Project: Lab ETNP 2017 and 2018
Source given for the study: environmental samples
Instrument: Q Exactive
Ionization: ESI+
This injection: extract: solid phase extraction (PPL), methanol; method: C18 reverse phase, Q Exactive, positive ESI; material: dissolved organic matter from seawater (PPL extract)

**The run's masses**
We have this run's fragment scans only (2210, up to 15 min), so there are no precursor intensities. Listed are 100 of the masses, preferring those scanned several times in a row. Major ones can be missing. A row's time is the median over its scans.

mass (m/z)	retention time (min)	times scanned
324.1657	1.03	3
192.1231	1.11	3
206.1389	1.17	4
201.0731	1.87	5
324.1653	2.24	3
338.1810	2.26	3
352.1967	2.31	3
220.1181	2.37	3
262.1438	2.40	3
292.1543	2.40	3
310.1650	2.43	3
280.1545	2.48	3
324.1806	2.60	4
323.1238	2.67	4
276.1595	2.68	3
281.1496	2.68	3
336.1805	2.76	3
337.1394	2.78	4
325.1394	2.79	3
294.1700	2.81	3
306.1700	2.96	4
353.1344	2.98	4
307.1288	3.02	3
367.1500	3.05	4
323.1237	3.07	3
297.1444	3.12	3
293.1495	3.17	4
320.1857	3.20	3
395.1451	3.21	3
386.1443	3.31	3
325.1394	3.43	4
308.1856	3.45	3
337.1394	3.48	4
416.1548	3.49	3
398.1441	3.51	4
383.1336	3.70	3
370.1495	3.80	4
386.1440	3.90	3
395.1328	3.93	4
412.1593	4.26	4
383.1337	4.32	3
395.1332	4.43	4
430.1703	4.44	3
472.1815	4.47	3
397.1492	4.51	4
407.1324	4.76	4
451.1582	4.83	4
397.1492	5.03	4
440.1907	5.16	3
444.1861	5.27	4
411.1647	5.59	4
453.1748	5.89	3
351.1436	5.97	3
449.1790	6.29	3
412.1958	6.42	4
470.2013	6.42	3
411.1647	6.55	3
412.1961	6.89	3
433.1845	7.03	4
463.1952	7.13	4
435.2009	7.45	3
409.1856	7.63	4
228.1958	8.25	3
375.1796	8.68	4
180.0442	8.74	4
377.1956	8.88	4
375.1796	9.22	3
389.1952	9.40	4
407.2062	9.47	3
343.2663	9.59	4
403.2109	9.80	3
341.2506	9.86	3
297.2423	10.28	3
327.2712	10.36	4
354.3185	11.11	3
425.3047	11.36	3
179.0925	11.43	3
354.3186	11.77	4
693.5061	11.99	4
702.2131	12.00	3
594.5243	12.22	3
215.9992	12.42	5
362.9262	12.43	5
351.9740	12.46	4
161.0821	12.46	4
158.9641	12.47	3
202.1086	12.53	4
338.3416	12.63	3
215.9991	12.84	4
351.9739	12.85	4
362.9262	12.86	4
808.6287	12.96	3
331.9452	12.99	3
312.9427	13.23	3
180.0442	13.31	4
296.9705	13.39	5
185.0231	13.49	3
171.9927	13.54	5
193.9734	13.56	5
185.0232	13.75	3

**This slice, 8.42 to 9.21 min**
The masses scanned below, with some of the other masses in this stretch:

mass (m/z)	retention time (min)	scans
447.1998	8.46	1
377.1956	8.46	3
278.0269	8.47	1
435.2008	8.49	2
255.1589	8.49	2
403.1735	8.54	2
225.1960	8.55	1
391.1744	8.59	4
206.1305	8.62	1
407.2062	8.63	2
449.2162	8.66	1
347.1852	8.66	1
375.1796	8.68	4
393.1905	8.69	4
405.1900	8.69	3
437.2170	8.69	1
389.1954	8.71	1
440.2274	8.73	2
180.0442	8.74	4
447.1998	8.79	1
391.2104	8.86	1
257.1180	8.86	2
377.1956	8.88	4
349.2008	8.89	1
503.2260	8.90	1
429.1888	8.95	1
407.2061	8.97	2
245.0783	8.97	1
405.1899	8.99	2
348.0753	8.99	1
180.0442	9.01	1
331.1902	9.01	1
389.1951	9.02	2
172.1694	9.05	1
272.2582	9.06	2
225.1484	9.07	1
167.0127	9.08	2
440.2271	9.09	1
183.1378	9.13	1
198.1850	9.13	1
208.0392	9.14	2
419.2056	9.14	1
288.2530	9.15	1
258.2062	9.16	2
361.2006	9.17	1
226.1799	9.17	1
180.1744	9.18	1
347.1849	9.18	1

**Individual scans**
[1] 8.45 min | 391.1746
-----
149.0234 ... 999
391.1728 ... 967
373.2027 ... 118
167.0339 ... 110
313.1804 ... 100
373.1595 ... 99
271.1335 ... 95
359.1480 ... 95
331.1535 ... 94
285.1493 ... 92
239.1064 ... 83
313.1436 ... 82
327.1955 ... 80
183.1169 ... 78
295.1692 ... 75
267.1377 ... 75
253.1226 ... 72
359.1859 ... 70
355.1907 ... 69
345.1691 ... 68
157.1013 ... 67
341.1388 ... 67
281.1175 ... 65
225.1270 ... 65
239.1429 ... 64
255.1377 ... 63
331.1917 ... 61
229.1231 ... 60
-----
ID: C21H27O7+; most likely C21H26O7 as [M+H]+. No structure assigned. (p = 0.77).
Annotated peaks: 149.0234 = C8H5O3+ | 157.1013 = C12H13+ | 167.0339 = C8H7O4+ | 183.1169 = C14H15+ | 225.1270 = C16H17O+ | 229.1231 = C15H17O2+ | 239.1064 = C16H15O2+ | 239.1429 = C17H19O+ | 253.1226 = C17H17O2+ | 255.1377 = C17H19O2+ | 267.1377 = C18H19O2+ | 271.1335 = C17H19O3+ | 281.1175 = C18H17O3+ | 285.1493 = C18H21O3+ | 295.1692 = C20H23O2+ (loss of CH4O5) | 313.1436 = C19H21O4+ (loss of C2H6O3) | 313.1804 = C20H25O3+ (loss of CH2O4) | 331.1535 = C19H23O5+ (loss of C2H4O2) | 341.1388 = C20H21O5+ | 345.1691 = C20H25O5+ (loss of CH2O2) | 359.1480 = C20H23O6+ (loss of CH4O) | 391.1728 = C21H27O7+ (precursor)

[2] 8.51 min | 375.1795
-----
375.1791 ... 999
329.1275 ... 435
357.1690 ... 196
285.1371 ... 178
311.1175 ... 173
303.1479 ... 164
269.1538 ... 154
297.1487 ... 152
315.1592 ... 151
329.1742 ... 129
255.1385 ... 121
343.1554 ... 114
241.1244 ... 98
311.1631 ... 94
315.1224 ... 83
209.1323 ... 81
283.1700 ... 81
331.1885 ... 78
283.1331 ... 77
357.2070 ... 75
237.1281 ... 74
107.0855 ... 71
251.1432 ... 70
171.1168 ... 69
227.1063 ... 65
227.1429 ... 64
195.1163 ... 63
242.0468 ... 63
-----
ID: Tentative composition C21H27O6+. (p = 0.78).
Annotated peaks: 107.0855 = C8H11+ | 171.1168 = C13H15+ | 195.1163 = C15H15+ | 209.1323 = C16H17+ | 227.1063 = C15H15O2+ | 227.1429 = C16H19O+ | 237.1281 = C17H17O+ | 251.1432 = C18H19O+ | 255.1385 = C17H19O2+ | 269.1538 = C18H21O2+ | 283.1331 = C18H19O3+ (loss of C3H8O3) | 283.1700 = C19H23O2+ (loss of C2H4O4) | 297.1487 = C19H21O3+ (loss of C2H6O3) | 315.1224 = C18H19O5+ (loss of C3H8O) | 315.1592 = C19H23O4+ (loss of C2H4O2) | 329.1742 = C20H25O4+ (loss of CH2O2) | 357.1690 = C21H25O5+ (loss of H2O) | 375.1791 = C21H27O6+ (precursor)

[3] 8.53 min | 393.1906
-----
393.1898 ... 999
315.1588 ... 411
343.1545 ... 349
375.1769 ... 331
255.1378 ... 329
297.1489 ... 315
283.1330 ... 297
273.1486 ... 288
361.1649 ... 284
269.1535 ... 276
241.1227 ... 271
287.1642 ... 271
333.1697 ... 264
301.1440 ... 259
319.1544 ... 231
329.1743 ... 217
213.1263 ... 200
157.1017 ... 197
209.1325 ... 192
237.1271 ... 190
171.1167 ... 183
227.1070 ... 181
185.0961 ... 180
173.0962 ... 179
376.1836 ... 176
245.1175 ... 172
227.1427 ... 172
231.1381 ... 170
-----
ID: C21H29O7+; most likely C21H28O7 as [M+H]+. No structure assigned. (p = 0.86).
Annotated peaks: 157.1017 = C12H13+ | 171.1167 = C13H15+ | 173.0962 = C12H13O+ | 185.0961 = C13H13O+ | 209.1325 = C16H17+ | 227.1070 = C15H15O2+ | 227.1427 = C16H19O+ | 231.1381 = C15H19O2+ | 241.1227 = C16H17O2+ | 245.1175 = C15H17O3+ | 255.1378 = C17H19O2+ | 269.1535 = C18H21O2+ | 273.1486 = C17H21O3+ | 283.1330 = C18H19O3+ | 287.1642 = C18H23O3+ | 297.1489 = C19H21O3+ | 301.1440 = C18H21O4+ (loss of C3H8O3) | 315.1588 = C19H23O4+ (loss of C2H6O3) | 319.1544 = C18H23O5+ (loss of C3H6O2) | 329.1743 = C20H25O4+ (loss of CH2O2 + H2O) | 333.1697 = C19H25O5+ (loss of C2H4O2) | 343.1545 = C20H23O5+ | 361.1649 = C20H25O6+ (loss of CH4O) | 393.1898 = C21H29O7+ (precursor)

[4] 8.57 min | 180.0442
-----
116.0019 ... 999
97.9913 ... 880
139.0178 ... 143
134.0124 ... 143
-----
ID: Likely calcium adduct ion: CaC6H10N3O+. (p = 0.90)

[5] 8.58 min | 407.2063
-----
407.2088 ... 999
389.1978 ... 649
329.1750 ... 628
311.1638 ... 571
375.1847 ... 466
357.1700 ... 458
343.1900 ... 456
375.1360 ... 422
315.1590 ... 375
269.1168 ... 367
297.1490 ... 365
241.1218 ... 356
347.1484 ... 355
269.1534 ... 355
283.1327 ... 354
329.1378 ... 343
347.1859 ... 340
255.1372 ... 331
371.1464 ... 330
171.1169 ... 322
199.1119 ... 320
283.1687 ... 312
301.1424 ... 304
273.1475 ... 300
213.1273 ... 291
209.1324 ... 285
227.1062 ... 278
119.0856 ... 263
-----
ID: C22H31O7+; most likely C22H30O7 as [M+H]+. No structure assigned. (p = 0.91).
Annotated peaks: 119.0856 = C9H11+ | 171.1169 = C13H15+ | 199.1119 = C14H15O+ | 209.1324 = C16H17+ | 213.1273 = C15H17O+ | 227.1062 = C15H15O2+ | 241.1218 = C16H17O2+ | 255.1372 = C17H19O2+ | 269.1534 = C18H21O2+ | 283.1687 = C19H23O2+ | 297.1490 = C19H21O3+ | 311.1638 = C20H23O3+ | 315.1590 = C19H23O4+ (loss of C3H8O3) | 329.1378 = C19H21O5+ | 329.1750 = C20H25O4+ (loss of C2H6O3) | 343.1900 = C21H27O4+ (loss of CH2O2 + H2O) | 347.1484 = C19H23O6+ (loss of C3H8O) | 347.1859 = C20H27O5+ (loss of C2H4O2) | 357.1700 = C21H25O5+ | 407.2088 = C22H31O7+ (precursor)

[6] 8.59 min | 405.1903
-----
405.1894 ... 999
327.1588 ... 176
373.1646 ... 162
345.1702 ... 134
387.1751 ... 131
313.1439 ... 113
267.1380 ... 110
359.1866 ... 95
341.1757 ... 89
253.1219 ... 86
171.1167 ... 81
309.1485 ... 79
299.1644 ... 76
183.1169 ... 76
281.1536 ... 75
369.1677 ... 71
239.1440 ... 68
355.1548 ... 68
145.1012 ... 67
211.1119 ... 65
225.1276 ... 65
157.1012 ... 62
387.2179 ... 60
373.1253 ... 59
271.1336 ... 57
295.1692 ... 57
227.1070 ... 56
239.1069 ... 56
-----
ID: C22H29O7+; most likely C22H28O7 as [M+H]+. No structure assigned. (p = 0.84).
Annotated peaks: 145.1012 = C11H13+ | 157.1012 = C12H13+ | 171.1167 = C13H15+ | 183.1169 = C14H15+ | 211.1119 = C15H15O+ | 225.1276 = C16H17O+ | 227.1070 = C15H15O2+ | 239.1069 = C16H15O2+ | 239.1440 = C17H19O+ | 253.1219 = C17H17O2+ | 267.1380 = C18H19O2+ | 271.1336 = C17H19O3+ | 281.1536 = C19H21O2+ | 295.1692 = C20H23O2+ | 299.1644 = C19H23O3+ | 309.1485 = C20H21O3+ | 313.1439 = C19H21O4+ (loss of C3H8O3) | 327.1588 = C20H23O4+ (loss of C2H6O3) | 341.1757 = C21H25O4+ (loss of CH2O2 + H2O) | 345.1702 = C20H25O5+ (loss of C2H4O2) | 355.1548 = C21H23O5+ | 373.1646 = C21H25O6+ (loss of CH4O) | 405.1894 = C22H29O7+ (precursor)

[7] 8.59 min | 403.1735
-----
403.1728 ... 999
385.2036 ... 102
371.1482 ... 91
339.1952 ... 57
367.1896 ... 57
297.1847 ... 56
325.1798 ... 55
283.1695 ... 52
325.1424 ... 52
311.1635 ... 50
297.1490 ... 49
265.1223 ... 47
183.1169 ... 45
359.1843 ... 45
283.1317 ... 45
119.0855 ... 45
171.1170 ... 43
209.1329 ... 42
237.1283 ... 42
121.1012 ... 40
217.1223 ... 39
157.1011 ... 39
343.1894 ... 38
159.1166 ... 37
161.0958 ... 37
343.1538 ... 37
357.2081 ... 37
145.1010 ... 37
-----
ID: C20H28NaO7+; most likely C20H28O7 as [M+Na]+. No structure assigned. (p = 0.89). Class: Prenol lipids. A better scan would help confirm this.
Annotated peaks: 119.0855 = C9H11+ | 121.1012 = C9H13+ | 145.1010 = C11H13+ | 157.1011 = C12H13+ | 159.1166 = C12H15+ | 161.0958 = C11H13O+ | 171.1170 = C13H15+ | 183.1169 = C14H15+ | 209.1329 = C16H17+ | 217.1223 = C14H17O2+ | 237.1283 = C17H17O+ | 265.1223 = C18H17O2+ | 283.1695 = C19H23O2+ | 297.1490 = C19H21O3+ | 311.1635 = C20H23O3+ | 343.1538 = C20H23O5+ | 403.1728 = C20H28NaO7+ (precursor)

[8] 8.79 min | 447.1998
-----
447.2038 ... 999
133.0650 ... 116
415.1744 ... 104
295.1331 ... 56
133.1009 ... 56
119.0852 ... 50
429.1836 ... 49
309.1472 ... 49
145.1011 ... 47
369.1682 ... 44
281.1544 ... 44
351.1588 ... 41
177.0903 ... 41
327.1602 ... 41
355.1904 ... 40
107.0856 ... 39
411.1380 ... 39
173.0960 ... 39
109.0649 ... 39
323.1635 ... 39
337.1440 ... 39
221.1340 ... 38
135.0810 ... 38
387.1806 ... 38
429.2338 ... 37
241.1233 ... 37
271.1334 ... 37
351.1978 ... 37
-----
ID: Tentative composition C24H31O8+. A better scan would help confirm this. (p = 0.89).
Annotated peaks: 107.0856 = C8H11+ | 109.0649 = C7H9O+ | 119.0852 = C9H11+ | 133.0650 = C9H9O+ | 133.1009 = C10H13+ | 135.0810 = C9H11O+ | 145.1011 = C11H13+ | 173.0960 = C12H13O+ | 177.0903 = C11H13O2+ | 241.1233 = C16H17O2+ | 271.1334 = C17H19O3+ | 281.1544 = C19H21O2+ | 295.1331 = C19H19O3+ | 323.1635 = C21H23O3+ | 337.1440 = C21H21O4+ | 351.1588 = C22H23O4+ | 355.1904 = C22H27O4+ (loss of C2H4O4) | 387.1806 = C22H27O6+ (loss of C2H4O2) | 415.1744 = C23H27O7+ (loss of CH4O) | 447.2038 = C24H31O8+ (precursor)

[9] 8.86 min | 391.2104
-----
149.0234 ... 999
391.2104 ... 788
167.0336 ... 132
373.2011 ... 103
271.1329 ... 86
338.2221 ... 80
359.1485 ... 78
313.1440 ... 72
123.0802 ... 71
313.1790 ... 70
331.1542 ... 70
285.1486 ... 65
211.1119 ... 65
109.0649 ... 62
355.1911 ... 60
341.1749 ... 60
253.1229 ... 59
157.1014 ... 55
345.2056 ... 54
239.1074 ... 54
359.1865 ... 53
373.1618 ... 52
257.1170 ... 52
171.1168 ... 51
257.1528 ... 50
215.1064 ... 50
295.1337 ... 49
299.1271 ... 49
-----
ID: Tentative composition C22H31O6+. (p = 0.85).
Annotated peaks: 109.0649 = C7H9O+ | 123.0802 = C8H11O+ | 149.0234 = C8H5O3+ | 157.1014 = C12H13+ | 167.0336 = C8H7O4+ | 171.1168 = C13H15+ | 211.1119 = C15H15O+ | 215.1064 = C14H15O2+ | 257.1170 = C16H17O3+ | 257.1528 = C17H21O2+ | 271.1329 = C17H19O3+ | 285.1486 = C18H21O3+ | 295.1337 = C19H19O3+ | 313.1440 = C19H21O4+ | 313.1790 = C20H25O3+ (loss of C2H6O3) | 331.1542 = C19H23O5+ (loss of C3H8O) | 341.1749 = C21H25O4+ | 345.2056 = C21H29O4+ (loss of CH2O2) | 355.1911 = C22H27O4+ (loss of 2 H2O) | 373.2011 = C22H29O5+ (loss of H2O) | 391.2104 = C22H31O6+ (precursor)

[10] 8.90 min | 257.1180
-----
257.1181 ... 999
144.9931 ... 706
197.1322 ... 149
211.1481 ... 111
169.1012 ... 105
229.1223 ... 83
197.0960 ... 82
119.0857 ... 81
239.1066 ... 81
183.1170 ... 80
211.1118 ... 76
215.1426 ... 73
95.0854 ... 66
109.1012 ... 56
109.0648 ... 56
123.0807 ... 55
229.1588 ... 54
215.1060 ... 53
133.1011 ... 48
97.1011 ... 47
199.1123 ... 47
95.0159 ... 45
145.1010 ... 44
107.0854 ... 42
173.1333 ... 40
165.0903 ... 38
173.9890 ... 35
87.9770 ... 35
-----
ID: The ion is C16H17O3+. May be an in-source fragment.

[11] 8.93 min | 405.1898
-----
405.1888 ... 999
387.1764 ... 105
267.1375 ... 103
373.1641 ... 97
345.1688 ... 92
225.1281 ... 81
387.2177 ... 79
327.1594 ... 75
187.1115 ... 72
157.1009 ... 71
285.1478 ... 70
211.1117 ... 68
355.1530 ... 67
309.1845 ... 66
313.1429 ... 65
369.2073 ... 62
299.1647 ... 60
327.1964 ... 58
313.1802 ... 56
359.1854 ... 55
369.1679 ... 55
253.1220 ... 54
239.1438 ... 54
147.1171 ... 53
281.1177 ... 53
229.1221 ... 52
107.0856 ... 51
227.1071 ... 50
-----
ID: Tentative composition C22H29O7+. (p = 0.54).
Annotated peaks: 107.0856 = C8H11+ | 147.1171 = C11H15+ | 157.1009 = C12H13+ | 187.1115 = C13H15O+ | 211.1117 = C15H15O+ | 225.1281 = C16H17O+ | 227.1071 = C15H15O2+ | 229.1221 = C15H17O2+ | 239.1438 = C17H19O+ | 253.1220 = C17H17O2+ | 267.1375 = C18H19O2+ | 285.1478 = C18H21O3+ | 299.1647 = C19H23O3+ | 309.1845 = C21H25O2+ (loss of CH4O5) | 313.1429 = C19H21O4+ (loss of C3H8O3) | 313.1802 = C20H25O3+ (loss of C2H4O4) | 327.1594 = C20H23O4+ (loss of C2H6O3) | 327.1964 = C21H27O3+ (loss of CH2O4) | 345.1688 = C20H25O5+ (loss of C2H4O2) | 355.1530 = C21H23O5+ | 359.1854 = C21H27O5+ (loss of CH2O2) | 373.1641 = C21H25O6+ (loss of CH4O) | 405.1888 = C22H29O7+ (precursor)

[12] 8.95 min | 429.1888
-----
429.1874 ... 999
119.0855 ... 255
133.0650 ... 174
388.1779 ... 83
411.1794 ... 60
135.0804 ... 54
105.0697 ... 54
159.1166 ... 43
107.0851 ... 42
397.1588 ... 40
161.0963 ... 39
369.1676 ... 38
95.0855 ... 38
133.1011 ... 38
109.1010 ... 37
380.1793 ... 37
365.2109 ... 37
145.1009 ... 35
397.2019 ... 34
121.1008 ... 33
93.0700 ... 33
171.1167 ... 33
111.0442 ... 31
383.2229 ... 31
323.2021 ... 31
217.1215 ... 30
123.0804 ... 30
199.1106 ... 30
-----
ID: Mass differences fit H2O to 411.1794, C2H4O2 to 369.1676. Fragments with one fitting formula: 171.1167 C13H15+, 159.1166 C12H15+, 145.1009 C11H13+, 135.0804 C9H11O+, 133.1011 C10H13+, 123.0804 C8H11O+, 121.1008 C9H13+, 119.0855 C9H11+, 111.0442 C6H7O2+, 109.1010 C8H13+, 107.0851 C8H11+, 105.0697 C8H9+, 95.0855 C7H11+, 93.0700 C7H9+.

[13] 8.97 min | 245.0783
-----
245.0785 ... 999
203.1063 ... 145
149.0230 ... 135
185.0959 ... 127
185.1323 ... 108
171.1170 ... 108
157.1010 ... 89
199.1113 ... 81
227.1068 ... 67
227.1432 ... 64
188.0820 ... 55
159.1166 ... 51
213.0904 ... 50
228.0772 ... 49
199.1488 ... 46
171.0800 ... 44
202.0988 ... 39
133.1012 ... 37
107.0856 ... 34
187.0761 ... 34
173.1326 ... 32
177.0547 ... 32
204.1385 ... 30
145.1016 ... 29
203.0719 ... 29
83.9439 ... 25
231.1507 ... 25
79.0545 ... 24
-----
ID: The ion is C12H14NaO4+. A better scan would help confirm this.

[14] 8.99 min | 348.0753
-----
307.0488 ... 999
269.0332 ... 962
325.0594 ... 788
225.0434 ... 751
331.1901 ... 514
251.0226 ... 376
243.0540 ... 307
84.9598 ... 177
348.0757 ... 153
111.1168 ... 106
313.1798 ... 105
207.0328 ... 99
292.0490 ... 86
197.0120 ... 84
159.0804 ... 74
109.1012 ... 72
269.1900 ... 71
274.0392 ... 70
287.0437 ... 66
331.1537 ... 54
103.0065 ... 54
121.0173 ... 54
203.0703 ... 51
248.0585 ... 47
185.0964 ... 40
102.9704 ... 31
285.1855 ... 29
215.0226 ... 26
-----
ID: Fragments with one fitting formula: 111.1168 C8H15+, 109.1012 C8H13+.

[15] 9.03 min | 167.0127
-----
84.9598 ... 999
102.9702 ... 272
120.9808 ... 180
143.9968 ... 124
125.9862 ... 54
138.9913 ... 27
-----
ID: Reads as inorganic or metal-containing ion. (p = 0.80)

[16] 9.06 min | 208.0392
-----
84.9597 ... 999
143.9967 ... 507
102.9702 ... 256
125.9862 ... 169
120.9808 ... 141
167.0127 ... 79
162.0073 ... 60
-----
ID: Likely calcium adduct ion: CaC7H10N3O2+. (p = 0.80)

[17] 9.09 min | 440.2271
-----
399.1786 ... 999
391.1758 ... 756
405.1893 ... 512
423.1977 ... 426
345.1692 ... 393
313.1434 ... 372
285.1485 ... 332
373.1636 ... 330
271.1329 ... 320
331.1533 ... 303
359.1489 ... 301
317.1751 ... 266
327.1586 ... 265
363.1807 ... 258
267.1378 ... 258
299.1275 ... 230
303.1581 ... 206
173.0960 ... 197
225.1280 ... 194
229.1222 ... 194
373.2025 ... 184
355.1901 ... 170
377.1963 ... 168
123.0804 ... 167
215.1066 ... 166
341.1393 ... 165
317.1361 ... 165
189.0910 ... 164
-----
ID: C22H34NO8+; most likely C22H30O8 as [M+NH4]+. No structure assigned. (p = 0.93).
Annotated peaks: 123.0804 = C8H11O+ | 173.0960 = C12H13O+ | 189.0910 = C12H13O2+ | 215.1066 = C14H15O2+ | 225.1280 = C16H17O+ | 229.1222 = C15H17O2+ | 313.1434 = C19H21O4+ | 317.1751 = C19H25O4+ | 327.1586 = C20H23O4+ | 331.1533 = C19H23O5+ | 341.1393 = C20H21O5+ | 345.1692 = C20H25O5+ | 359.1489 = C20H23O6+ | 363.1807 = C20H27O6+ (loss of C2H7NO2) | 373.1636 = C21H25O6+ | 377.1963 = C21H29O6+ (loss of CH5NO2) | 391.1758 = C21H27O7+

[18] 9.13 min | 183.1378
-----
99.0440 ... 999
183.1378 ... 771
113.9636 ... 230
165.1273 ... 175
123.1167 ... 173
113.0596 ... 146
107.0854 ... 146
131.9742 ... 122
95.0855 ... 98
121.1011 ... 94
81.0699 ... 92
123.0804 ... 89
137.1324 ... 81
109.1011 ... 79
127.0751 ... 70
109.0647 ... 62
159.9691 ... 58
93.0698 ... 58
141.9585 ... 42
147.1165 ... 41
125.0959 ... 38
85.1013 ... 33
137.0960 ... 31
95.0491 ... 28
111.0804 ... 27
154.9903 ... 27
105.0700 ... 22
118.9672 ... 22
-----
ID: The ion is C11H19O2+. (p = 1.00).
Annotated peaks: 81.0699 = C6H9+ | 93.0698 = C7H9+ (loss of C4H10O2) | 95.0855 = C7H11+ (loss of C4H8O2) | 99.0440 = C5H7O2+ (loss of C6H12) | 107.0854 = C8H11+ (loss of C3H8O2) | 109.0647 = C7H9O+ (loss of C4H10O) | 109.1011 = C8H13+ (loss of C3H6O2) | 113.0596 = C6H9O2+ (loss of C5H10) | 121.1011 = C9H13+ (loss of C2H6O2) | 123.0804 = C8H11O+ (loss of C3H8O) | 123.1167 = C9H15+ (loss of C2H4O2) | 127.0751 = C7H11O2+ (loss of C4H8) | 137.1324 = C10H17+ (loss of CH2O2) | 147.1165 = C11H15+ (loss of 2 H2O) | 165.1273 = C11H17O+ (loss of H2O) | 183.1378 = C11H19O2+ (precursor)

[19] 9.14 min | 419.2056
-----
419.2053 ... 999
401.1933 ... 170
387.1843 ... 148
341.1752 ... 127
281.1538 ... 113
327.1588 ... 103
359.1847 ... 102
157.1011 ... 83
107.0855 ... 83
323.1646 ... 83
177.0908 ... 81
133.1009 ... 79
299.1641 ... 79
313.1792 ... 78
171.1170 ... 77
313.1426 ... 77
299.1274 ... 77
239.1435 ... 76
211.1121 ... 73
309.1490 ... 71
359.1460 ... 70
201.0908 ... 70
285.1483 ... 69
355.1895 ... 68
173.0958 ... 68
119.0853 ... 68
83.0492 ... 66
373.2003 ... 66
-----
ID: The ion is C23H31O7+. (p = 1.00). Class: Prenol lipids.
Annotated peaks: 83.0492 = C5H7O+ | 107.0855 = C8H11+ | 119.0853 = C9H11+ | 133.1009 = C10H13+ | 157.1011 = C12H13+ | 171.1170 = C13H15+ | 173.0958 = C12H13O+ | 177.0908 = C11H13O2+ | 201.0908 = C13H13O2+ | 211.1121 = C15H15O+ | 239.1435 = C17H19O+ | 281.1538 = C19H21O2+ | 285.1483 = C18H21O3+ | 299.1274 = C18H19O4+ | 299.1641 = C19H23O3+ | 309.1490 = C20H21O3+ | 313.1426 = C19H21O4+ | 313.1792 = C20H25O3+ | 323.1646 = C21H23O3+ | 327.1588 = C20H23O4+ (loss of C3H8O3) | 341.1752 = C21H25O4+ (loss of C2H6O3) | 355.1895 = C22H27O4+ (loss of CH2O2 + H2O) | 359.1847 = C21H27O5+ (loss of C2H4O2) | 373.2003 = C22H29O5+ (loss of CH2O2) | 419.2053 = C23H31O7+ (precursor)

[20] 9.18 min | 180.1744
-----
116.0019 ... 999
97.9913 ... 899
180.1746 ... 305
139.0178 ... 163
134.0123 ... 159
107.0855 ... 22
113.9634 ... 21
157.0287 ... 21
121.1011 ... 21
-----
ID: The ion is C12H22N+. A better scan would help confirm this. Much of the strong signal is not assigned to this ion.

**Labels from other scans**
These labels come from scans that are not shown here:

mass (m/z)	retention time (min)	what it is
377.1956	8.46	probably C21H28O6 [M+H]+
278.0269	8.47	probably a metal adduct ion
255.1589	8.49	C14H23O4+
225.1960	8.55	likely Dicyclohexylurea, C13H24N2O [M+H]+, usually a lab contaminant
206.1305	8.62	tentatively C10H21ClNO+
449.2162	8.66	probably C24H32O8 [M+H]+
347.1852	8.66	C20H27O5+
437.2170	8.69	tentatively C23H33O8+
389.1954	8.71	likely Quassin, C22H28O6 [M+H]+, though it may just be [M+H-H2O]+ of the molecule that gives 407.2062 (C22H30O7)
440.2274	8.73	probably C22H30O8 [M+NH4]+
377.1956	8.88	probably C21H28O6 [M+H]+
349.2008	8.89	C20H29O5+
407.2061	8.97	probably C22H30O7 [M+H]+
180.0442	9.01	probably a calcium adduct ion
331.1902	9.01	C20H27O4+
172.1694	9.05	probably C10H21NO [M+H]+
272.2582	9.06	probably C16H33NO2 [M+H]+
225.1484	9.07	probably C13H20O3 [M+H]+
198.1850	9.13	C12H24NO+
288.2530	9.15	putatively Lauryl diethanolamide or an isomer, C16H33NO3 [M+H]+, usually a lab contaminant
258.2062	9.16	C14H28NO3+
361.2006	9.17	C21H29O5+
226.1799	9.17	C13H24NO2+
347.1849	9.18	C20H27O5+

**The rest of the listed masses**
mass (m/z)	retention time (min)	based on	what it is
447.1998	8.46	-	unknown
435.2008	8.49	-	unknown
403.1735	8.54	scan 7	probably C20H28O7 [M+Na]+
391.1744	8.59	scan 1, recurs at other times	probably C21H26O7 [M+H]+ (perhaps background, or a peak's tail)
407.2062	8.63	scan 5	probably C22H30O7 [M+H]+
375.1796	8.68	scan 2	tentatively C21H27O6+
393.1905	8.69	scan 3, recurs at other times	probably C21H28O7 [M+H]+ (perhaps background, or a peak's tail)
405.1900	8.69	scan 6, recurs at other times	probably C22H28O7 [M+H]+ (perhaps background, or a peak's tail)
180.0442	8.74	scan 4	probably a calcium adduct ion
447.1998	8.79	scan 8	tentatively C24H31O8+
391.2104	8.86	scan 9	tentatively C22H31O6+
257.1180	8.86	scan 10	probably C16H17O3+
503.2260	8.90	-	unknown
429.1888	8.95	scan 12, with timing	probably [M+Na]+ of the molecule that gives 407.2061 (C22H30O7)
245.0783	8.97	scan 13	probably C12H14NaO4+
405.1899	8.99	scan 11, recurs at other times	tentatively C22H29O7+ (perhaps background, or a peak's tail)
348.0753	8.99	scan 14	unknown
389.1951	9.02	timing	probably [M+H-H2O]+ of the molecule that gives 407.2061 (C22H30O7)
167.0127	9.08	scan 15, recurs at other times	probably an inorganic or metal-containing ion (perhaps background, or a peak's tail)
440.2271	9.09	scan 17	probably C22H30O8 [M+NH4]+
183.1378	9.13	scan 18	C11H19O2+
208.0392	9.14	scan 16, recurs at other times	probably a calcium adduct ion (perhaps background, or a peak's tail)
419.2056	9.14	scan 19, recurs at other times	C23H31O7+ (perhaps background, or a peak's tail)
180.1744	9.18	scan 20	probably C12H22N+ (the spectrum may be mixed)

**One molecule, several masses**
- At 8.97 min, 3 masses probably come from one molecule, C22H30O7: 407.2061 [M+H]+, 429.1888 [M+Na]+ and 389.1951 [M+H-H2O]+.